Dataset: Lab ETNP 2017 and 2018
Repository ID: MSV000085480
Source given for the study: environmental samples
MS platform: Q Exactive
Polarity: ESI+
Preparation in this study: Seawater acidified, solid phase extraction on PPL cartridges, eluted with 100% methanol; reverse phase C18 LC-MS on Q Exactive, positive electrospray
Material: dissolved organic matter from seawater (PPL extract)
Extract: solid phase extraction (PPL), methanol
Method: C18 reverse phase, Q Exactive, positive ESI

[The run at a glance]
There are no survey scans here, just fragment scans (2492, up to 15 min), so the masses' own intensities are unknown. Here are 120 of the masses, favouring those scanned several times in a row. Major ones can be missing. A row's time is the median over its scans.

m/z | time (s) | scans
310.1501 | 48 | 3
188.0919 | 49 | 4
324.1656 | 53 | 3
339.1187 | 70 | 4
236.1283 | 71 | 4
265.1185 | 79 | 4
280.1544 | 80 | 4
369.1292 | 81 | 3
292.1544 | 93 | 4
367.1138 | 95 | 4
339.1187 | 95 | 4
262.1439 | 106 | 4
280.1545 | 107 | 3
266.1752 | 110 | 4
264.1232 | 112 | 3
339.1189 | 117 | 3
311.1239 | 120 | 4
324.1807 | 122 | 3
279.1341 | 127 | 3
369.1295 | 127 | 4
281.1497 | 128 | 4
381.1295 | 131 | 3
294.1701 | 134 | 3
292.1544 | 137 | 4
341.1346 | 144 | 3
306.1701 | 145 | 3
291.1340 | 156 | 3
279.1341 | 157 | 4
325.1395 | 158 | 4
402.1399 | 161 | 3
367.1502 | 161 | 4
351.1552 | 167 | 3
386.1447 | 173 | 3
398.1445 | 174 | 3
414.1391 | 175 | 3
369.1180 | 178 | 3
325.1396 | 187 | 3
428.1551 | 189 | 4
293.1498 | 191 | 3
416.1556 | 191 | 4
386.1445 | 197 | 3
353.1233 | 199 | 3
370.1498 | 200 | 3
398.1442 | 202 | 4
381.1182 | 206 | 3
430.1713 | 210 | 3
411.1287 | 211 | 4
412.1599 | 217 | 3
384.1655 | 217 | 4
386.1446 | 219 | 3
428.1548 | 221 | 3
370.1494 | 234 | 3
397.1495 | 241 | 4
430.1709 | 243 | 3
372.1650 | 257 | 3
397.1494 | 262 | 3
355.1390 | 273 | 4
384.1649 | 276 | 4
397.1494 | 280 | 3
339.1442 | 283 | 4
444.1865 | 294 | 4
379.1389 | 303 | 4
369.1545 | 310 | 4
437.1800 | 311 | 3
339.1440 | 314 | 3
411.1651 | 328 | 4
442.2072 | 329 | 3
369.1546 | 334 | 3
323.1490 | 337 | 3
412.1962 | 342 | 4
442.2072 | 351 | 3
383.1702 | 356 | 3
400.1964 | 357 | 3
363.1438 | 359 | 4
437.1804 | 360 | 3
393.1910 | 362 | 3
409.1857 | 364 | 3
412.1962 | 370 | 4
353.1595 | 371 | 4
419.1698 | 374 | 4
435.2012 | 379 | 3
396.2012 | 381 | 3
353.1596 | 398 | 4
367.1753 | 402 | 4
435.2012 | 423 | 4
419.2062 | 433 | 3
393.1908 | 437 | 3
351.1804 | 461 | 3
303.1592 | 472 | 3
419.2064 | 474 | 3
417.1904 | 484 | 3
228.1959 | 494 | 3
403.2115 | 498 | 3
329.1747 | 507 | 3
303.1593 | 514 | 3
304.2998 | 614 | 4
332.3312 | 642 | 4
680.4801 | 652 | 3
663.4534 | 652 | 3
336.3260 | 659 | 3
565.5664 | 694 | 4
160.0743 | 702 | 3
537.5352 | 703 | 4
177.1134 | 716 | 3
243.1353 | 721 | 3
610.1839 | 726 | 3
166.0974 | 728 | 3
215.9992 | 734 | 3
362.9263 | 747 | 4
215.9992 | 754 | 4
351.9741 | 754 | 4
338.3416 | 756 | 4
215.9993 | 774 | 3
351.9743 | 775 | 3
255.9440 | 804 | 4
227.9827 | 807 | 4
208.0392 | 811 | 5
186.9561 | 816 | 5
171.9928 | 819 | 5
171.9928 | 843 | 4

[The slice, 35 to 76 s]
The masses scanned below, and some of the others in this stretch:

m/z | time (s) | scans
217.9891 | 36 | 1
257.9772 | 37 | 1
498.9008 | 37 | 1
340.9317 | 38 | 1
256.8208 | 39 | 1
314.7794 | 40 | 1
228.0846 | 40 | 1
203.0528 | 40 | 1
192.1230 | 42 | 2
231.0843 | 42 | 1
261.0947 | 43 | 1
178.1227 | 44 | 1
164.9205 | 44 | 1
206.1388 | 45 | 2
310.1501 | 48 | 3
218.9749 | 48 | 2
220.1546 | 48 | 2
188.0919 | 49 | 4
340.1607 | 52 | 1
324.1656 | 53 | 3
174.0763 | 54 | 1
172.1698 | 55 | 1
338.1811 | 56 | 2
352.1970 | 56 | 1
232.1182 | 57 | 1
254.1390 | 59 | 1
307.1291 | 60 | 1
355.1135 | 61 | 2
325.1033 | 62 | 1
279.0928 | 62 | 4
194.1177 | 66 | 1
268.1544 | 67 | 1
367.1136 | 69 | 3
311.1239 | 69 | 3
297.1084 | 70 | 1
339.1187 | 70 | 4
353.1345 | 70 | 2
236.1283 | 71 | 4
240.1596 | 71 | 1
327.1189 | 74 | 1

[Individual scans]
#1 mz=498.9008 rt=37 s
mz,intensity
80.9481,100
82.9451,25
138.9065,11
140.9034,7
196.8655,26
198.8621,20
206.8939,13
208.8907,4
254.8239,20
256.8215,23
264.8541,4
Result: Reads as salt cluster ion. (p = 0.80)

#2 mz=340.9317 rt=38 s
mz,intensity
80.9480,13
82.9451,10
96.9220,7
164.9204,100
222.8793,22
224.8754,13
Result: Reads as inorganic or metal-containing ion. (p = 0.80)

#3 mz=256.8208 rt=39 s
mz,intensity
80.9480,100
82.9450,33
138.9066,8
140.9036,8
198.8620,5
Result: Reads as inorganic or metal-containing ion. (p = 0.80)

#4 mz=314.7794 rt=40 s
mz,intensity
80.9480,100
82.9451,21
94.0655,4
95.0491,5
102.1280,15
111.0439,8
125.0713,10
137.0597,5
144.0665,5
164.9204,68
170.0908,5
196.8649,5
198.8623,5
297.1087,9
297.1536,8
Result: Reads as inorganic or metal-containing ion. (p = 0.80)

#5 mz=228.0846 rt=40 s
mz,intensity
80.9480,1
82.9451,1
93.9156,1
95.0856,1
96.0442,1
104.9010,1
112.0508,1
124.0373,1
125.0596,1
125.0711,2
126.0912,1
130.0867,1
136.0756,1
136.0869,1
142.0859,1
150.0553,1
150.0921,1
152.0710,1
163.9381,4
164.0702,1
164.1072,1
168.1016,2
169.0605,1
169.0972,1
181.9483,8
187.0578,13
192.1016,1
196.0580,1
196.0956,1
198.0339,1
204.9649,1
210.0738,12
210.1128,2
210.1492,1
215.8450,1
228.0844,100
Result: Ion C8H15NNaO5+, likely [M+Na]+ of C8H15NO5; structure open. This scan alone may not settle the call. (p = 0.80).
Peak formulas, by exact mass:
95.0856 C7H11+
96.0442 C5H6NO+
124.0373 C4H7NNaO2+
125.0596 C7H9O2+
126.0912 C7H12NO+
130.0867 C6H12NO2+
136.0756 C8H10NO+
142.0859 C7H12NO2+
150.0553 C8H8NO2+
152.0710 C8H10NO2+
187.0578 C6H12NaO5+
196.0580 C7H11NNaO4+
210.0738 C8H13NNaO4+
228.0844 precursor

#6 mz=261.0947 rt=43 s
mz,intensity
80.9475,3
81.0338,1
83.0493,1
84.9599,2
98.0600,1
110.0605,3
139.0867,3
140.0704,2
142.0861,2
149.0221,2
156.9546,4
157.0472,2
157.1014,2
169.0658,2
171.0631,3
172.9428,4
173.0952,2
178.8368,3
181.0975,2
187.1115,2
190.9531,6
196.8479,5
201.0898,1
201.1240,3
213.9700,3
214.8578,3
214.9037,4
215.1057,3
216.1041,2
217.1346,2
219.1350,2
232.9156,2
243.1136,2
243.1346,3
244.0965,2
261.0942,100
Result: Small ions: 157.1014 C12H13+, 142.0861 C7H12NO2+, 140.0704 C7H10NO2+, 139.0867 C7H11N2O+, 110.0605 C6H8NO+, 98.0600 C5H8NO+, 83.0493 C5H7O+, 81.0338 C5H5O+.

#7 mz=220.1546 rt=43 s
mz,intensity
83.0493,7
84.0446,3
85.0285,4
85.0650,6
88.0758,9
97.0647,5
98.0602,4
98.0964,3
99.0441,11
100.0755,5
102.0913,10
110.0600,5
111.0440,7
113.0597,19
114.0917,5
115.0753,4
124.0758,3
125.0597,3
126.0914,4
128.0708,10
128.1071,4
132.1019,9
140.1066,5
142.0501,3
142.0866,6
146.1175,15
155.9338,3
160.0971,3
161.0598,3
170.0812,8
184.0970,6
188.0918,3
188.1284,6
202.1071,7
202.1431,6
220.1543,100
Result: Ion C10H22NO4+, likely [M+H]+ of C10H21NO4; structure open. (p = 0.87).
Peak formulas, by exact mass:
83.0493 C5H7O+
84.0446 C4H6NO+
85.0285 C4H5O2+
85.0650 C5H9O+
88.0758 C4H10NO+
97.0647 C6H9O+
98.0602 C5H8NO+
98.0964 C6H12N+
99.0441 C5H7O2+
100.0755 C5H10NO+
102.0913 C5H12NO+
110.0600 C6H8NO+
111.0440 C6H7O2+
113.0597 C6H9O2+
114.0917 C6H12NO+
115.0753 C6H11O2+
124.0758 C7H10NO+
125.0597 C7H9O2+
126.0914 C7H12NO+
128.1071 C7H14NO+
132.1019 C6H14NO2+
140.1066 C8H14NO+
142.0866 C7H12NO2+
146.1175 C7H16NO2+
160.0971 C7H14NO3+
188.1284 C9H18NO3+
202.1431 C10H20NO3+
220.1543 precursor

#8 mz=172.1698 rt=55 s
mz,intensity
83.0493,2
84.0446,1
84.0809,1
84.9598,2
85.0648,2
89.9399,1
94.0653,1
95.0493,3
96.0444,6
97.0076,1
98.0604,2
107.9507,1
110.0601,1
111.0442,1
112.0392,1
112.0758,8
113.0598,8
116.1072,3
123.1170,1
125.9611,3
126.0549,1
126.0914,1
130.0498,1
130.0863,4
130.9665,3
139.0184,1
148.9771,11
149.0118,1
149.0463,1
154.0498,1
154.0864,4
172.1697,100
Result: Ion formula probably C10H22NO+.

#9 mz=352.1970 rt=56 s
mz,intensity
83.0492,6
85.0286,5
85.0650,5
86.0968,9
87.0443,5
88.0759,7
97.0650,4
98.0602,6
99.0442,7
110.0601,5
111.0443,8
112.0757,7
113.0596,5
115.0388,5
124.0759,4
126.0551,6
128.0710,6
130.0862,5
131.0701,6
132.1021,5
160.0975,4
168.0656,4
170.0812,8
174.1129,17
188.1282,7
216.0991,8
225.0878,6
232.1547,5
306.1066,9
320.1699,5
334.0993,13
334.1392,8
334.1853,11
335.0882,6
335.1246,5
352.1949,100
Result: Ion C15H30NO8+, likely [M+H]+ of C15H29NO8; structure open. This scan alone may not settle the call. (p = 0.88).
Peak formulas, by exact mass:
83.0492 C5H7O+
85.0286 C4H5O2+
85.0650 C5H9O+
86.0968 C5H12N+
87.0443 C4H7O2+
88.0759 C4H10NO+
97.0650 C6H9O+
98.0602 C5H8NO+
99.0442 C5H7O2+
110.0601 C6H8NO+
111.0443 C6H7O2+
112.0757 C6H10NO+
113.0596 C6H9O2+
115.0388 C5H7O3+
124.0759 C7H10NO+
126.0551 C6H8NO2+
128.0710 C6H10NO2+
130.0862 C6H12NO2+
131.0701 C6H11O3+
132.1021 C6H14NO2+
160.0975 C7H14NO3+
168.0656 C8H10NO3+
170.0812 C8H12NO3+
174.1129 C8H16NO3+
188.1282 C9H18NO3+
232.1547 C11H22NO4+
320.1699 C14H26NO7+
334.1853 C15H28NO7+
352.1949 precursor

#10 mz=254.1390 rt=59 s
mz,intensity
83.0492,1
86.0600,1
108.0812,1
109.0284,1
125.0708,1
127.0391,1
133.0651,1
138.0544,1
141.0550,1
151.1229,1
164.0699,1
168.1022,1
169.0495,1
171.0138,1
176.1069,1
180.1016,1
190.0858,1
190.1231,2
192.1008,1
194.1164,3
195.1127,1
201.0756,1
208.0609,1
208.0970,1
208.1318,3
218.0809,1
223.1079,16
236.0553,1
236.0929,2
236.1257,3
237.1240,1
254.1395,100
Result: Ion formula probably C13H20NO4+. This scan alone may not settle the call.

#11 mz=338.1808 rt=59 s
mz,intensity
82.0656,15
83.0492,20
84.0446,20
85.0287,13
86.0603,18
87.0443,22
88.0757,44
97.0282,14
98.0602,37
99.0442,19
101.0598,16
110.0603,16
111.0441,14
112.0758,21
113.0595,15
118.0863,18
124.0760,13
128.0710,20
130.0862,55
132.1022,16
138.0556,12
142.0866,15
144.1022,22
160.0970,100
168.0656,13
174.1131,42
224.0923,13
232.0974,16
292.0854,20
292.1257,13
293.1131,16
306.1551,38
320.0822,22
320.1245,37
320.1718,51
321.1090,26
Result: Ion C14H28NO8+, likely [M+H]+ of C14H27NO8; structure open. (p = 0.85).
Peak formulas, by exact mass:
82.0656 C5H8N+
83.0492 C5H7O+
84.0446 C4H6NO+
85.0287 C4H5O2+
86.0603 C4H8NO+
87.0443 C4H7O2+
88.0757 C4H10NO+
97.0282 C5H5O2+
98.0602 C5H8NO+
99.0442 C5H7O2+
101.0598 C5H9O2+
110.0603 C6H8NO+
111.0441 C6H7O2+
112.0758 C6H10NO+
113.0595 C6H9O2+
118.0863 C5H12NO2+
124.0760 C7H10NO+
128.0710 C6H10NO2+
130.0862 C6H12NO2+
132.1022 C6H14NO2+
138.0556 C7H8NO2+
142.0866 C7H12NO2+
144.1022 C7H14NO2+
160.0970 C7H14NO3+
168.0656 C8H10NO3+
174.1131 C8H16NO3+
224.0923 C11H14NO4+
306.1551 C13H24NO7+

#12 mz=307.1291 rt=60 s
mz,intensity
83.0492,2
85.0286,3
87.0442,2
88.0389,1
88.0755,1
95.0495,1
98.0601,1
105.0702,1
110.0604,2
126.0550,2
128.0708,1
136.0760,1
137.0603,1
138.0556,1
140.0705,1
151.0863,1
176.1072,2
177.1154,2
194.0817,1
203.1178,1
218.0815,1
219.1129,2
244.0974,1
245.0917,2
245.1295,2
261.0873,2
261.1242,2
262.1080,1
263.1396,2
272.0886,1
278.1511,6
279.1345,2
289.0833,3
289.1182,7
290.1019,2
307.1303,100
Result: Ion formula probably C15H19N2O5+. (p = 0.82).
Peak formulas, by exact mass:
83.0492 C5H7O+
85.0286 C4H5O2+
87.0442 C4H7O2+
88.0389 C3H6NO2+
88.0755 C4H10NO+
95.0495 C6H7O+
98.0601 C5H8NO+
105.0702 C8H9+
110.0604 C6H8NO+
126.0550 C6H8NO2+
128.0708 C6H10NO2+
136.0760 C8H10NO+
137.0603 C8H9O2+
138.0556 C7H8NO2+
140.0705 C7H10NO2+
151.0863 C8H11N2O+
176.1072 C11H14NO+
177.1154 C11H15NO+•
194.0817 C10H12NO3+
203.1178 C12H15N2O+
218.0815 C12H12NO3+
219.1129 C12H15N2O2+
244.0974 C14H14NO3+
245.0917 C13H13N2O3+
245.1295 C14H17N2O2+
261.0873 C13H13N2O4+
261.1242 C14H17N2O3+
262.1080 C14H16NO4+
263.1396 C14H19N2O3+
279.1345 C14H19N2O4+
289.1182 C15H17N2O4+
290.1019 C15H16NO5+
307.1303 precursor

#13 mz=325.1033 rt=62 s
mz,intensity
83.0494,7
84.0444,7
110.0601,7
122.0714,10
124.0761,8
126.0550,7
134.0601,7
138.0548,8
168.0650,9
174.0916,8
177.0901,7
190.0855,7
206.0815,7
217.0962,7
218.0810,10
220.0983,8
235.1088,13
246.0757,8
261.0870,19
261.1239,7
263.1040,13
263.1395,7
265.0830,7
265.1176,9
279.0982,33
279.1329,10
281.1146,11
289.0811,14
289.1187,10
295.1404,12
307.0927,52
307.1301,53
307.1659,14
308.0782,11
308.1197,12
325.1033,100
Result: Ion C14H17N2O7+, likely [M+H]+ of C14H16N2O7; structure open. (p = 0.73).
Peak formulas, by exact mass:
83.0494 C5H7O+
84.0444 C4H6NO+
110.0601 C6H8NO+
124.0761 C7H10NO+
126.0550 C6H8NO2+
134.0601 C8H8NO+
138.0548 C7H8NO2+
168.0650 C8H10NO3+
174.0916 C11H12NO+
177.0901 C11H13O2+
190.0855 C11H12NO2+
206.0815 C11H12NO3+
218.0810 C12H12NO3+
235.1088 C12H15N2O3+
246.0757 C13H12NO4+
261.0870 C13H13N2O4+
265.0830 C12H13N2O5+
279.0982 C13H15N2O5+
289.0811 C14H13N2O5+
307.0927 C14H15N2O6+
325.1033 precursor

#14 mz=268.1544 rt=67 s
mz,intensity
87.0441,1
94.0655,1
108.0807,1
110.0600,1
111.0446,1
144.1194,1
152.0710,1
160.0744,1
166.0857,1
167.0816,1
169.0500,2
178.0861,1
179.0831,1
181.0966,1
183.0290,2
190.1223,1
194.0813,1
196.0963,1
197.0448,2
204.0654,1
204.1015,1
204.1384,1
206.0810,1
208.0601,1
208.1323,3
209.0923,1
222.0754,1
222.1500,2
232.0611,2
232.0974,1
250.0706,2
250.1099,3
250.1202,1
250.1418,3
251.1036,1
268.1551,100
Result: Ion formula probably C14H22NO4+.

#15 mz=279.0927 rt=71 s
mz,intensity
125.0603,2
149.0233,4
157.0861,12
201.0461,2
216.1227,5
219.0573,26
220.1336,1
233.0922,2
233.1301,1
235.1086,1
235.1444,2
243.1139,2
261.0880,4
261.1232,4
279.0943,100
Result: Composition C18H16OP+; not identified further.

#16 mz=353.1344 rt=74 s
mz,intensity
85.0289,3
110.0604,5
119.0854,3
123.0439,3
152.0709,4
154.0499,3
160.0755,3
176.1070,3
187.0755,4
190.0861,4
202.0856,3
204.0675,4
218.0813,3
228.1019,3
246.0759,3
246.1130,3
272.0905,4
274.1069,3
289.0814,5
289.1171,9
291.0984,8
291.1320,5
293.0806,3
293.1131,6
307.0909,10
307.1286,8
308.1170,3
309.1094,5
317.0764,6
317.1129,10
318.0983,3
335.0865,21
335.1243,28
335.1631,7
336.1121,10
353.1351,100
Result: Ion formula probably C16H21N2O7+. (p = 0.85).
Peak formulas, by exact mass:
85.0289 C4H5O2+
110.0604 C6H8NO+
119.0854 C9H11+
123.0439 C7H7O2+
152.0709 C8H10NO2+
154.0499 C7H8NO3+
160.0755 C10H10NO+
176.1070 C11H14NO+
187.0755 C12H11O2+
190.0861 C11H12NO2+
202.0856 C12H12NO2+
204.0675 C14H8N2+•
218.0813 C12H12NO3+
228.1019 C14H14NO2+
246.0759 C13H12NO4+
246.1130 C14H16NO3+
274.1069 C15H16NO4+
289.0814 C14H13N2O5+
291.0984 C14H15N2O5+
293.1131 C14H17N2O5+
307.1286 C15H19N2O5+
317.1129 C16H17N2O5+
318.0983 C16H16NO6+
335.1243 C16H19N2O6+
353.1351 precursor

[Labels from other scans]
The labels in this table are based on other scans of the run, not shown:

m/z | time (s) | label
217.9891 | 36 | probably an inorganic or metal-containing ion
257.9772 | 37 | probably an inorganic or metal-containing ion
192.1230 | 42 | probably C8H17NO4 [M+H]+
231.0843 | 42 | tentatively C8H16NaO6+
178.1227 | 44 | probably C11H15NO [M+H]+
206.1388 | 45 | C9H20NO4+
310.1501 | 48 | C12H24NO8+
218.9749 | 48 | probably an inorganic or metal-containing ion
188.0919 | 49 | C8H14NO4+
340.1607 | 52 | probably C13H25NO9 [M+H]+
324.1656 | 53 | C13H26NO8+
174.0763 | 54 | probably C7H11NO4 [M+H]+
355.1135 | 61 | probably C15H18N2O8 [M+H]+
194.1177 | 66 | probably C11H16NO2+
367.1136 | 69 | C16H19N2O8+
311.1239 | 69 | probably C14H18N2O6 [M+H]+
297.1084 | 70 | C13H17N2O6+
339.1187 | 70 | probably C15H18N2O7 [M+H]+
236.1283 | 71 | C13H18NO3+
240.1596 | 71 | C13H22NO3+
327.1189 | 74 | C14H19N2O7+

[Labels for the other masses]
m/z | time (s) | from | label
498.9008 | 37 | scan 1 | probably a salt cluster ion
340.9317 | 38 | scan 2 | probably an inorganic or metal-containing ion
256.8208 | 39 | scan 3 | probably an inorganic or metal-containing ion
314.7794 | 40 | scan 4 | probably an inorganic or metal-containing ion
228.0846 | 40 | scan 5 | probably C8H15NO5 [M+Na]+
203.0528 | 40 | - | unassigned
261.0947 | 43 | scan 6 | unassigned
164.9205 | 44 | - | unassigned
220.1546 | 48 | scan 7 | probably C10H21NO4 [M+H]+
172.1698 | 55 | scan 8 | tentatively C10H22NO+
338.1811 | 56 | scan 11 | probably C14H27NO8 [M+H]+
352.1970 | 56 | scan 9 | probably C15H29NO8 [M+H]+
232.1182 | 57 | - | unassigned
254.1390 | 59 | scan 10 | tentatively C13H20NO4+
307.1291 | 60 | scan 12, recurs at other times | tentatively C15H19N2O5+ (perhaps background, or a peak's tail)
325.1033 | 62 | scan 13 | probably C14H16N2O7 [M+H]+
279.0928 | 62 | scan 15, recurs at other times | probably C18H16OP+ (perhaps background, or a peak's tail)
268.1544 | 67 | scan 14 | tentatively C14H22NO4+
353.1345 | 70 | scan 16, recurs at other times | tentatively C16H21N2O7+ (perhaps background, or a peak's tail)